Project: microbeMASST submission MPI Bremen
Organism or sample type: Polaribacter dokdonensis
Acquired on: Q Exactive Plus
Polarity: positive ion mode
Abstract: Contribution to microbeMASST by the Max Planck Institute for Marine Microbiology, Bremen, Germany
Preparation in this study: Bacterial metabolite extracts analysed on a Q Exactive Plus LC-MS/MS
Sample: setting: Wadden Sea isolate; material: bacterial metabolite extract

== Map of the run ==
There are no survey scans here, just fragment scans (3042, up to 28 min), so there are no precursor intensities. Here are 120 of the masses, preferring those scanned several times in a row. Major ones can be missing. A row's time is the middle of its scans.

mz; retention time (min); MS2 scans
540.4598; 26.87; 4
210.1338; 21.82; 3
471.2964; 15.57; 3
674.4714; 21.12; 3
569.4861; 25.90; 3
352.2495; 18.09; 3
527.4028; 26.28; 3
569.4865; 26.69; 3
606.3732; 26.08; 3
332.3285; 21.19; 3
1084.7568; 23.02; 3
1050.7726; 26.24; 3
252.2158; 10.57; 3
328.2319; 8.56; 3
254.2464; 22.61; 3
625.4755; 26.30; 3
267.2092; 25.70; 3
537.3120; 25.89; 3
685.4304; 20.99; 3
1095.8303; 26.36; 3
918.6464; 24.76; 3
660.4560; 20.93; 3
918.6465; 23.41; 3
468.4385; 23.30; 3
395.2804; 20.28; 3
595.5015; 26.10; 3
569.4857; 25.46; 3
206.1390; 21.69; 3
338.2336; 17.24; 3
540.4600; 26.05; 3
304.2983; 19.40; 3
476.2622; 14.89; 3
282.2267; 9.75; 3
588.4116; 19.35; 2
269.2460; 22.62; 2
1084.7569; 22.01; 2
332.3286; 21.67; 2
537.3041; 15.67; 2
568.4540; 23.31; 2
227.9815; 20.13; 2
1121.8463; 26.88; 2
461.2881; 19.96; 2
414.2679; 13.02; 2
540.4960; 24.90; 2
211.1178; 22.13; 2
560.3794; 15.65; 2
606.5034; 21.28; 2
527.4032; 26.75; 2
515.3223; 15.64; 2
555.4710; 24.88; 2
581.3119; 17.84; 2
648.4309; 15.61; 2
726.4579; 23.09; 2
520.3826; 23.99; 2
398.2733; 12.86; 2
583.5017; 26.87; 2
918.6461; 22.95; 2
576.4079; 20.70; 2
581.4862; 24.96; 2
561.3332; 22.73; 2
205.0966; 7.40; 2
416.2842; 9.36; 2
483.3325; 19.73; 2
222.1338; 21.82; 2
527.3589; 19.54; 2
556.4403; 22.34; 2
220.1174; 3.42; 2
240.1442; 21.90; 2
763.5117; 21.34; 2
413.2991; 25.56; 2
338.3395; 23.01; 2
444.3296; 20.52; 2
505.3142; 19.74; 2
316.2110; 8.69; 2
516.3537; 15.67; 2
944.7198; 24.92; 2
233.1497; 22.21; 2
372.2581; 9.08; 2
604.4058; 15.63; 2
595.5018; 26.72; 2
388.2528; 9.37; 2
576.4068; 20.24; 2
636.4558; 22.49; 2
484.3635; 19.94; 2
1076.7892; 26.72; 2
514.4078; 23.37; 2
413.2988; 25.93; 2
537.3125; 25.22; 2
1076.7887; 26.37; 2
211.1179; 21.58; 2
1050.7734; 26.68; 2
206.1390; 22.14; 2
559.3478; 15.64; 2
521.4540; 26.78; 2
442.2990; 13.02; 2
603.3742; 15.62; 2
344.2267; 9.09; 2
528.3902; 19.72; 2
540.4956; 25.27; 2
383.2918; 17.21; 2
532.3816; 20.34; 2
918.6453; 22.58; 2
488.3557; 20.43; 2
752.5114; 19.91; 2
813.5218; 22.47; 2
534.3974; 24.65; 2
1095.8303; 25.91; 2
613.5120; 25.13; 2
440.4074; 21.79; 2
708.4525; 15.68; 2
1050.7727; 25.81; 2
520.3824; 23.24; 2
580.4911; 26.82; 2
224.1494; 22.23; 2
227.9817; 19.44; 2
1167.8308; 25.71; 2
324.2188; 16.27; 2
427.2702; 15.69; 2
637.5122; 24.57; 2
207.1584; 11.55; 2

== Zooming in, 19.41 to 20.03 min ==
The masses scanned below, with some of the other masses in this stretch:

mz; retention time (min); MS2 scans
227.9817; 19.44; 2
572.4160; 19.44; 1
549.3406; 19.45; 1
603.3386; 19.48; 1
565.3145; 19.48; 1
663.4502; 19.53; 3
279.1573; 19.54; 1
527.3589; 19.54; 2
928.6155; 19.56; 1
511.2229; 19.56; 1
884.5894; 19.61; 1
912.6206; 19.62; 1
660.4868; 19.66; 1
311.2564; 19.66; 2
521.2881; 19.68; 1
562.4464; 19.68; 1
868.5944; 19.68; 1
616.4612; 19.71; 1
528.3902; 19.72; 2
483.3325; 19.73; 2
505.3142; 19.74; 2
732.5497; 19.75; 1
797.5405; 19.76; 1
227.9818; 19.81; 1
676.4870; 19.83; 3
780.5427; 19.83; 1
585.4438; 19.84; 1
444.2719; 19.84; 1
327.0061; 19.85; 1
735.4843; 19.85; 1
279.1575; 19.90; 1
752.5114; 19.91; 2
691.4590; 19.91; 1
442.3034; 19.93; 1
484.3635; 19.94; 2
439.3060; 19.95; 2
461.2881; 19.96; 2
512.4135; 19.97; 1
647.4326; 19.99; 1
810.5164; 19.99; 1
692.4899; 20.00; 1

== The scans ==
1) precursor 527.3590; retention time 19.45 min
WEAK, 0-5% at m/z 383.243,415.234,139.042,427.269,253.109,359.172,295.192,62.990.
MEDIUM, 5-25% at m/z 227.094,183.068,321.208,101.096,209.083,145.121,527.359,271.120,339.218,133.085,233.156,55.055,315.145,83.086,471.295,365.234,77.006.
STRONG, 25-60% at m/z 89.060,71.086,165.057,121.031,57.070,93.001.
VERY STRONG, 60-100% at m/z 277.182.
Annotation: Ion formula probably C26H55O8S+. This ion alone may not settle the call.
Annotated peaks:
- 55.055 C4H7+
- 57.070 C4H9+
- 71.086 C5H11+
- 77.006 C2H5OS+
- 83.086 C6H11+
- 89.060 C4H9O2+
- 93.001 C2H5O2S+
- 101.096 C6H13O+
- 121.031 C4H9O2S+
- 133.085 C6H13O3+
- 145.121 C8H17O2+
- 165.057 C6H13O3S+
- 183.068 C6H15O4S+
- 209.083 C8H17O4S+
- 227.094 C8H19O5S+
- 233.156 C12H25O2S+
- 271.120 C10H23O6S+
- 277.182 C14H29O3S+
- 339.218 C16H35O5S+
- 365.234 C18H37O5S+
- 415.234 C18H39O8S+
- 527.359 precursor

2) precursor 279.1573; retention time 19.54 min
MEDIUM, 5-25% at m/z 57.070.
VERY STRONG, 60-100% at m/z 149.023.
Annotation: [M+H]+ of C16H22O4; a weak lead is Dibutyl phthalate, CCCCOC(=O)c1ccccc1C(=O)OCCCC or something close to it. Class: Benzene and substituted derivatives.
Annotated peaks:
- 57.070 C4H9+
- 149.023 C8H5O3+

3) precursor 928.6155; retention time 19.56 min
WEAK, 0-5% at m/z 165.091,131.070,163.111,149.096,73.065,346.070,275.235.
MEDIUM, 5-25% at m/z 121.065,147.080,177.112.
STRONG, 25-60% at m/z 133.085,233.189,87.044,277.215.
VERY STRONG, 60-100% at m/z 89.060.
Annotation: [M+NH4]+ of C46H86O17; a weak lead is CC(C)(C)CC(C)(C)c1ccc(OCCOCCOCCOCCOCCOCCOCCOCCOCCOCCOCCOCCOCCOCCOCCOCCO)cc1 or something close to it.
Ranked candidates for C46H86O17 [M+NH4]+:
- CC(C)(C)CC(C)(C)c1ccc(OCCOCCOCCOCCOCCOCCOCCOCCOCCOCCOCCOCCOCCOCCOCCOCCO)cc1: 0.32
- CCCCCCCCc1ccc(OCCOCCOCCOCCOCCOCCOCCOCCOCCOCCOCCOCCOCCOCCOCCOCCO)cc1: 0.14
- not listed: 0.54
Annotated peaks:
- 87.044 C4H7O2+
- 89.060 C4H9O2+
- 121.065 C8H9O+
- 133.085 C6H13O3+
- 147.080 C10H11O+
- 165.091 C10H13O2+
- 177.112 C8H17O4+
- 233.189 C16H25O+
- 277.215 C18H29O2+

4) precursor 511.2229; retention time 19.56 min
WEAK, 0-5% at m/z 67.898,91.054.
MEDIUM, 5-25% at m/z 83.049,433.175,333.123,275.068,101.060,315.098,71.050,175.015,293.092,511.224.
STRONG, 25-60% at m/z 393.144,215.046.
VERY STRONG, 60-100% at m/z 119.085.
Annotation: Ion formula probably C29H36O6P+.
Ranked candidates for C29H35O6P [M+H]+:
- CC(C)(c1ccccc1)c1ccc(OP2(=O)OCC(CO)(CO)CO2)c(C(C)(C)c2ccccc2)c1 (in silico): 0.10
- not listed: 0.90
Annotated peaks:
- 71.050 C4H7O+
- 83.049 C5H7O+
- 101.060 C5H9O2+
- 119.085 C9H11+
- 175.015 C6H8O4P+
- 215.046 C9H12O4P+
- 275.068 C11H16O6P+
- 315.098 C14H20O6P+
- 393.144 C20H26O6P+
- 433.175 C23H30O6P+
- 511.224 precursor

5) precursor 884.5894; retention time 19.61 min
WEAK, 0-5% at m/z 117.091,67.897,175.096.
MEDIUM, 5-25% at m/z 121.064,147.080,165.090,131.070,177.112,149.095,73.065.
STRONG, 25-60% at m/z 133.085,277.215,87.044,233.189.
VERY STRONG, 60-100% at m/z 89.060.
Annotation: [M+NH4]+ of C44H82O16; best candidate, uncertain: CC(C)(C)CC(C)(C)c1ccc(OCCOCCOCCOCCOCCOCCOCCOCCOCCOCCOCCOCCOCCOCCOCCO)cc1.
Ranked candidates for C44H82O16 [M+NH4]+:
- CC(C)(C)CC(C)(C)c1ccc(OCCOCCOCCOCCOCCOCCOCCOCCOCCOCCOCCOCCOCCOCCOCCO)cc1: 0.56
- not listed: 0.44
Annotated peaks:
- 73.065 C4H9O+
- 87.044 C4H7O2+
- 89.060 C4H9O2+
- 121.064 C8H9O+
- 131.070 C6H11O3+
- 133.085 C6H13O3+
- 147.080 C10H11O+
- 149.095 C10H13O+
- 165.090 C10H13O2+
- 177.112 C8H17O4+
- 233.189 C16H25O+
- 277.215 C18H29O2+

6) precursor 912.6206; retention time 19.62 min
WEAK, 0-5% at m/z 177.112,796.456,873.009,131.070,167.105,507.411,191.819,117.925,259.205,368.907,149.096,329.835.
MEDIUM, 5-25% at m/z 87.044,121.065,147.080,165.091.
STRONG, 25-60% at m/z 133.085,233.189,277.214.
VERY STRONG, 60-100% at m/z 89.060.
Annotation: C46H90NO16+; most likely C46H86O16 as [M+NH4]+. No structure assigned.
Ranked candidates for C46H86O16 [M+NH4]+:
- CCCCCCCCCCc1ccc(OCCOCCOCCOCCOCCOCCOCCOCCOCCOCCOCCOCCOCCOCCOCCO)cc1 (in silico): 0.07
- CCOCCOCCOCCOCCOCCOCCOCCOCCOCCOCCOCCOCCOCCOCCOCCOc1ccc(C(C)(C)CC(C)(C)C)cc1 (in silico): 0.06
- CCCCCCCCc1ccc(OCCOCCOCCOCCOCCOCCOCCOCCOCCOCCOCCOCCOCCOCCOCCOCC)cc1 (in silico): 0.04
- not listed: 0.83
Annotated peaks:
- 87.044 C4H7O2+
- 89.060 C4H9O2+
- 121.065 C8H9O+
- 133.085 C6H13O3+
- 147.080 C10H11O+
- 165.091 C10H13O2+
- 177.112 C8H17O4+
- 233.189 C16H25O+

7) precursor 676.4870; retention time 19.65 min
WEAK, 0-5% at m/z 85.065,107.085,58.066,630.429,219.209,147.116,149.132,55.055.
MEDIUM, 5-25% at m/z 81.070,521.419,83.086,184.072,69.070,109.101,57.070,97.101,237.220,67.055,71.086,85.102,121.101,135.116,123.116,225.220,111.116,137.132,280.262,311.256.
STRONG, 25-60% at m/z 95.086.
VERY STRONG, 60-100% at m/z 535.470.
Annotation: Ion formula C36H71NO8P+; adduct and structure open. Class: Glycerophospholipids.
Annotated peaks:
- 57.070 C4H9+
- 67.055 C5H7+
- 69.070 C5H9+
- 71.086 C5H11+
- 81.070 C6H9+
- 83.086 C6H11+
- 85.102 C6H13+
- 95.086 C7H11+
- 97.101 C7H13+
- 109.101 C8H13+
- 111.116 C8H15+
- 121.101 C9H13+
- 123.116 C9H15+
- 135.116 C10H15+
- 137.132 C10H17+
- 184.072 C5H15NO4P+
- 225.220 C15H29O+
- 237.220 C16H29O+
- 280.262 C18H34NO+
- 311.256 C19H35O3+
- 521.419 C32H57O5+
- 535.470 C34H63O4+

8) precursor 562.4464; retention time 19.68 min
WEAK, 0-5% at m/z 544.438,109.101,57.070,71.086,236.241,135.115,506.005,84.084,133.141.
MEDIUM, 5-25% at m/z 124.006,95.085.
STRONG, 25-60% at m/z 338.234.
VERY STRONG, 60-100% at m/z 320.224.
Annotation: C31H64NO5S+; most likely C31H63NO5S as [M+H]+. No structure assigned. Class: Fatty Acyls.
Annotated peaks:
- 57.070 C4H9+
- 95.085 C7H11+
- 109.101 C8H13+
- 124.006 C2H6NO3S+
- 320.224 C16H34NO3S+
- 338.234 C16H36NO4S+
- 544.438 C31H62NO4S+

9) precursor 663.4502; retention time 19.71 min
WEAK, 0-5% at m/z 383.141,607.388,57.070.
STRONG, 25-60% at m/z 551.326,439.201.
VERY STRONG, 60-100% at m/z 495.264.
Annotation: Putatively Tris(2,4-di-tert-butylphenyl)phosphate (C42H63O4P, [M+H]+): c1(C(C)(C)C)ccc(OP(=O)(Oc2ccc(C(C)(C)C)cc2C(C)(C)C)Oc2ccc(C(C)(C)C)cc2C(C)(C)C)c(C(C)(C)C)c1.
Annotated peaks:
- 383.141 C22H24O4P+
- 439.201 C26H32O4P+
- 495.264 C30H40O4P+
- 551.326 C34H48O4P+
- 607.388 C38H56O4P+

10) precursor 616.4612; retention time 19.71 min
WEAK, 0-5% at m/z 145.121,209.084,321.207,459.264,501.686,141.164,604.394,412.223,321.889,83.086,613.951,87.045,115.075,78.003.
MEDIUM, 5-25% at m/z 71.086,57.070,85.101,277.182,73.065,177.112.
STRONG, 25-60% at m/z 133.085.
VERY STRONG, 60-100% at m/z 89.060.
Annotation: C30H66NO11+; most likely C30H62O11 as [M+NH4]+. No structure assigned. Class: Organooxygen compounds.
Ranked candidates for C30H62O11 [M+NH4]+:
- CCCCCCCCCCOCCOCCOCCOCCOCCOCCOCCOCCOCCOCCO: 0.46
- not listed: 0.54
Annotated peaks:
- 57.070 C4H9+
- 71.086 C5H11+
- 73.065 C4H9O+
- 85.101 C6H13+
- 89.060 C4H9O2+
- 133.085 C6H13O3+
- 177.112 C8H17O4+

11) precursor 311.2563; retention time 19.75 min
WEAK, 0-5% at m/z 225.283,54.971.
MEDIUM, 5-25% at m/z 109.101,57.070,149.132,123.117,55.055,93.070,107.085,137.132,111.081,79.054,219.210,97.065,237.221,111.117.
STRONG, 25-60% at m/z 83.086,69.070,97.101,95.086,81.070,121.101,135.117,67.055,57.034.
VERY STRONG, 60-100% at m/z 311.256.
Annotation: Ion formula C19H35O3+; adduct and structure open. May be an in-source fragment.
Annotated peaks:
- 55.055 C4H7+
- 57.034 C3H5O+
- 57.070 C4H9+
- 67.055 C5H7+
- 69.070 C5H9+
- 79.054 C6H7+
- 81.070 C6H9+
- 83.086 C6H11+
- 93.070 C7H9+
- 95.086 C7H11+
- 97.065 C6H9O+
- 97.101 C7H13+
- 107.085 C8H11+
- 109.101 C8H13+
- 111.081 C7H11O+
- 111.117 C8H15+
- 121.101 C9H13+
- 123.117 C9H15+
- 135.117 C10H15+
- 137.132 C10H17+
- 149.132 C11H17+
- 219.210 C16H27+
- 237.221 C16H29O+
- 311.256 precursor

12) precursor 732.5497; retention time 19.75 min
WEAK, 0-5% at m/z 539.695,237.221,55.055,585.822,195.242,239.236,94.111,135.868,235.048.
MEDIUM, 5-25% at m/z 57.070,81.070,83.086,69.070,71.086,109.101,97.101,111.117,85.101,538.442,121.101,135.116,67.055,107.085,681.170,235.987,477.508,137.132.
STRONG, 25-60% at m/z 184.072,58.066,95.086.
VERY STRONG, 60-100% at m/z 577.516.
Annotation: Ion formula C40H79NO8P+; adduct and structure open. Class: Glycerophospholipids.
Annotated peaks:
- 55.055 C4H7+
- 57.070 C4H9+
- 58.066 C3H8N+
- 67.055 C5H7+
- 69.070 C5H9+
- 71.086 C5H11+
- 81.070 C6H9+
- 83.086 C6H11+
- 85.101 C6H13+
- 95.086 C7H11+
- 97.101 C7H13+
- 107.085 C8H11+
- 109.101 C8H13+
- 111.117 C8H15+
- 121.101 C9H13+
- 135.116 C10H15+
- 137.132 C10H17+
- 184.072 C5H15NO4P+
- 237.221 C16H29O+
- 239.236 C16H31O+

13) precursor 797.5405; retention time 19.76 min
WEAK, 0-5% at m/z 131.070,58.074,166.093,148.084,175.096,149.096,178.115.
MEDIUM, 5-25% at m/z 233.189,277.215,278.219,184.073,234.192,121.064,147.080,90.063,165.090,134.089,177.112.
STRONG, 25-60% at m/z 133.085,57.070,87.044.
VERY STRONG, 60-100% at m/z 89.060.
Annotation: C40H78NO14+; most likely C40H74O14 as [M+NH4]+. No structure assigned. The selected precursor is its M+1 isotope peak.

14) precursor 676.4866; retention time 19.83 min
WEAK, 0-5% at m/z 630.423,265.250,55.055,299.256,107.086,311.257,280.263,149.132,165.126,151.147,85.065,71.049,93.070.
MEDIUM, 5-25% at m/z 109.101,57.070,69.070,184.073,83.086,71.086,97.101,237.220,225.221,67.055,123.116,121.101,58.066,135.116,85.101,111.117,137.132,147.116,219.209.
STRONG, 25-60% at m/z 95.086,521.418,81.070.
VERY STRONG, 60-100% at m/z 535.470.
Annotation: Ion formula C36H71NO8P+; adduct and structure open. Class: Glycerophospholipids.
Annotated peaks:
- 57.070 C4H9+
- 58.066 C3H8N+
- 67.055 C5H7+
- 69.070 C5H9+
- 71.086 C5H11+
- 81.070 C6H9+
- 83.086 C6H11+
- 85.101 C6H13+
- 95.086 C7H11+
- 97.101 C7H13+
- 109.101 C8H13+
- 111.117 C8H15+
- 121.101 C9H13+
- 123.116 C9H15+
- 135.116 C10H15+
- 137.132 C10H17+
- 147.116 C11H15+
- 184.073 C5H15NO4P+
- 225.221 C15H29O+
- 237.220 C16H29O+
- 521.418 C32H57O5+
- 535.470 C34H63O4+

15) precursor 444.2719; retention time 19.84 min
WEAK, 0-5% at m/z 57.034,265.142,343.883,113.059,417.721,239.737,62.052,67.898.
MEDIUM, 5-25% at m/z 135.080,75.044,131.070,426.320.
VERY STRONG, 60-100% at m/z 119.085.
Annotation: Tentative formulas, best first: C26H38NO5+, score 0.86. Assuming C26H38NO5+: fragments: 135.080 C9H11O+, 131.070 C6H11O3+, 119.085 C9H11+, 75.044 C3H7O2+.

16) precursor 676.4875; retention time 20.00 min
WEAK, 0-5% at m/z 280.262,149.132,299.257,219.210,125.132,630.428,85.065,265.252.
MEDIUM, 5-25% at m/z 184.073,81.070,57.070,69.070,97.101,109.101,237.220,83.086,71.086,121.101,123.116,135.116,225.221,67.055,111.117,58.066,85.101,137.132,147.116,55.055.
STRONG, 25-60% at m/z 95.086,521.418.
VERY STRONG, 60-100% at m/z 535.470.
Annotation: Ion formula C36H71NO8P+; adduct and structure open. Class: Glycerophospholipids.
Annotated peaks:
- 55.055 C4H7+
- 57.070 C4H9+
- 58.066 C3H8N+
- 67.055 C5H7+
- 69.070 C5H9+
- 71.086 C5H11+
- 81.070 C6H9+
- 83.086 C6H11+
- 85.101 C6H13+
- 95.086 C7H11+
- 97.101 C7H13+
- 109.101 C8H13+
- 111.117 C8H15+
- 121.101 C9H13+
- 123.116 C9H15+
- 125.132 C9H17+
- 135.116 C10H15+
- 137.132 C10H17+
- 147.116 C11H15+
- 149.132 C11H17+
- 184.073 C5H15NO4P+
- 219.210 C16H27+
- 225.221 C15H29O+
- 280.262 C18H34NO+
- 299.257 C18H35O3+
- 521.418 C32H57O5+
- 535.470 C34H63O4+

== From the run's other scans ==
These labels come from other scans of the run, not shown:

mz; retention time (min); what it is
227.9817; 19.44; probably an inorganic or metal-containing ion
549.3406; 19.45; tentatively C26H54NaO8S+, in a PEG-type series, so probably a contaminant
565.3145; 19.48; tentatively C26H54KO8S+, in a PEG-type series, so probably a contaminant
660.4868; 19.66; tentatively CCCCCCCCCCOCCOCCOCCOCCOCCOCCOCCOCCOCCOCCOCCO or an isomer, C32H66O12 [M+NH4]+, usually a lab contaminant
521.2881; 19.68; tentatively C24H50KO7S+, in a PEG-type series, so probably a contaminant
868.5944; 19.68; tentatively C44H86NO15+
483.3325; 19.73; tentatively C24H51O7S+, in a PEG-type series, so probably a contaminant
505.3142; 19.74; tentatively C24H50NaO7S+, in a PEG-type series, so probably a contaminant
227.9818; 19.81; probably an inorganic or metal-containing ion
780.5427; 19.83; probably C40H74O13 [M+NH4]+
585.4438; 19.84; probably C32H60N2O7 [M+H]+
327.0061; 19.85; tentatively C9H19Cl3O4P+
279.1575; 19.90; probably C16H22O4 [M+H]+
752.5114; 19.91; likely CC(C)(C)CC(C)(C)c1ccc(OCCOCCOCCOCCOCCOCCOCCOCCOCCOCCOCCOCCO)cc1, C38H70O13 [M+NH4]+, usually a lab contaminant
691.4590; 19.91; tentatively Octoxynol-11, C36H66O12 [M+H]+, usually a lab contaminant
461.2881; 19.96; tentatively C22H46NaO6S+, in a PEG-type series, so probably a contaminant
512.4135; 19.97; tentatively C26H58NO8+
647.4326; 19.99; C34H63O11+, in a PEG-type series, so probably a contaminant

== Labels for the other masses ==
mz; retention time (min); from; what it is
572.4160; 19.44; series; probably a PEG-type polymer or detergent, in a series 44.026 Da apart in neutral mass
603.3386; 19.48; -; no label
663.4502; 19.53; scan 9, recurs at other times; putatively Tris(2,4-di-tert-butylphenyl)phosphate, C42H63O4P [M+H]+, usually a lab contaminant (perhaps background, or a peak's tail)
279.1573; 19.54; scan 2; tentatively Dibutyl phthalate or an isomer, C16H22O4 [M+H]+, usually a lab contaminant
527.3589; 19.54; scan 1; tentatively C26H55O8S+, in a PEG-type series, so probably a contaminant
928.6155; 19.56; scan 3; tentatively CC(C)(C)CC(C)(C)c1ccc(OCCOCCOCCOCCOCCOCCOCCOCCOCCOCCOCCOCCOCCOCCOCCOCCO)cc1 or an isomer, C46H86O17 [M+NH4]+, usually a lab contaminant
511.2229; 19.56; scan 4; tentatively C29H36O6P+
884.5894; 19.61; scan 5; tentatively CC(C)(C)CC(C)(C)c1ccc(OCCOCCOCCOCCOCCOCCOCCOCCOCCOCCOCCOCCOCCOCCOCCO)cc1, C44H82O16 [M+NH4]+, usually a lab contaminant
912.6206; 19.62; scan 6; probably C46H86O16 [M+NH4]+
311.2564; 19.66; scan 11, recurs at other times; C19H35O3+ (perhaps background, or a peak's tail)
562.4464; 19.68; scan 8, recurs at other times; probably C31H63NO5S [M+H]+ (perhaps background, or a peak's tail)
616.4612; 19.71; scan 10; probably C30H62O11 [M+NH4]+, in a PEG-type series, so probably a contaminant
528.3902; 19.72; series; probably a PEG-type polymer or detergent, in a series 44.026 Da apart in neutral mass
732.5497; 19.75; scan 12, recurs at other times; C40H79NO8P+ (perhaps background, or a peak's tail)
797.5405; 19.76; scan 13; perhaps an isotope peak of C40H78NO14+
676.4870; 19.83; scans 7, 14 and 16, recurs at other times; C36H71NO8P+ (perhaps background, or a peak's tail)
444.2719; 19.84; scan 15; no label
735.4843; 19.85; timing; probably [M+H]+ of the molecule that gives 752.5114 (C38H70O13), usually a lab contaminant
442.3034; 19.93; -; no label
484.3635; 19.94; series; probably a PEG-type polymer or detergent, in a series 44.026 Da apart in neutral mass
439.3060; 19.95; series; probably a PEG-type polymer or detergent, in a series 44.026 Da apart in neutral mass
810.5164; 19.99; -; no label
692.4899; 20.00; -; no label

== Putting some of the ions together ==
- At 19.91 min, 2 masses probably come from one molecule, likely CC(C)(C)CC(C)(C)c1ccc(OCCOCCOCCOCCOCCOCCOCCOCCOCCOCCOCCOCCO)cc1 (C38H70O13), usually a lab contaminant: 752.5114 [M+NH4]+ and 735.4843 [M+H]+.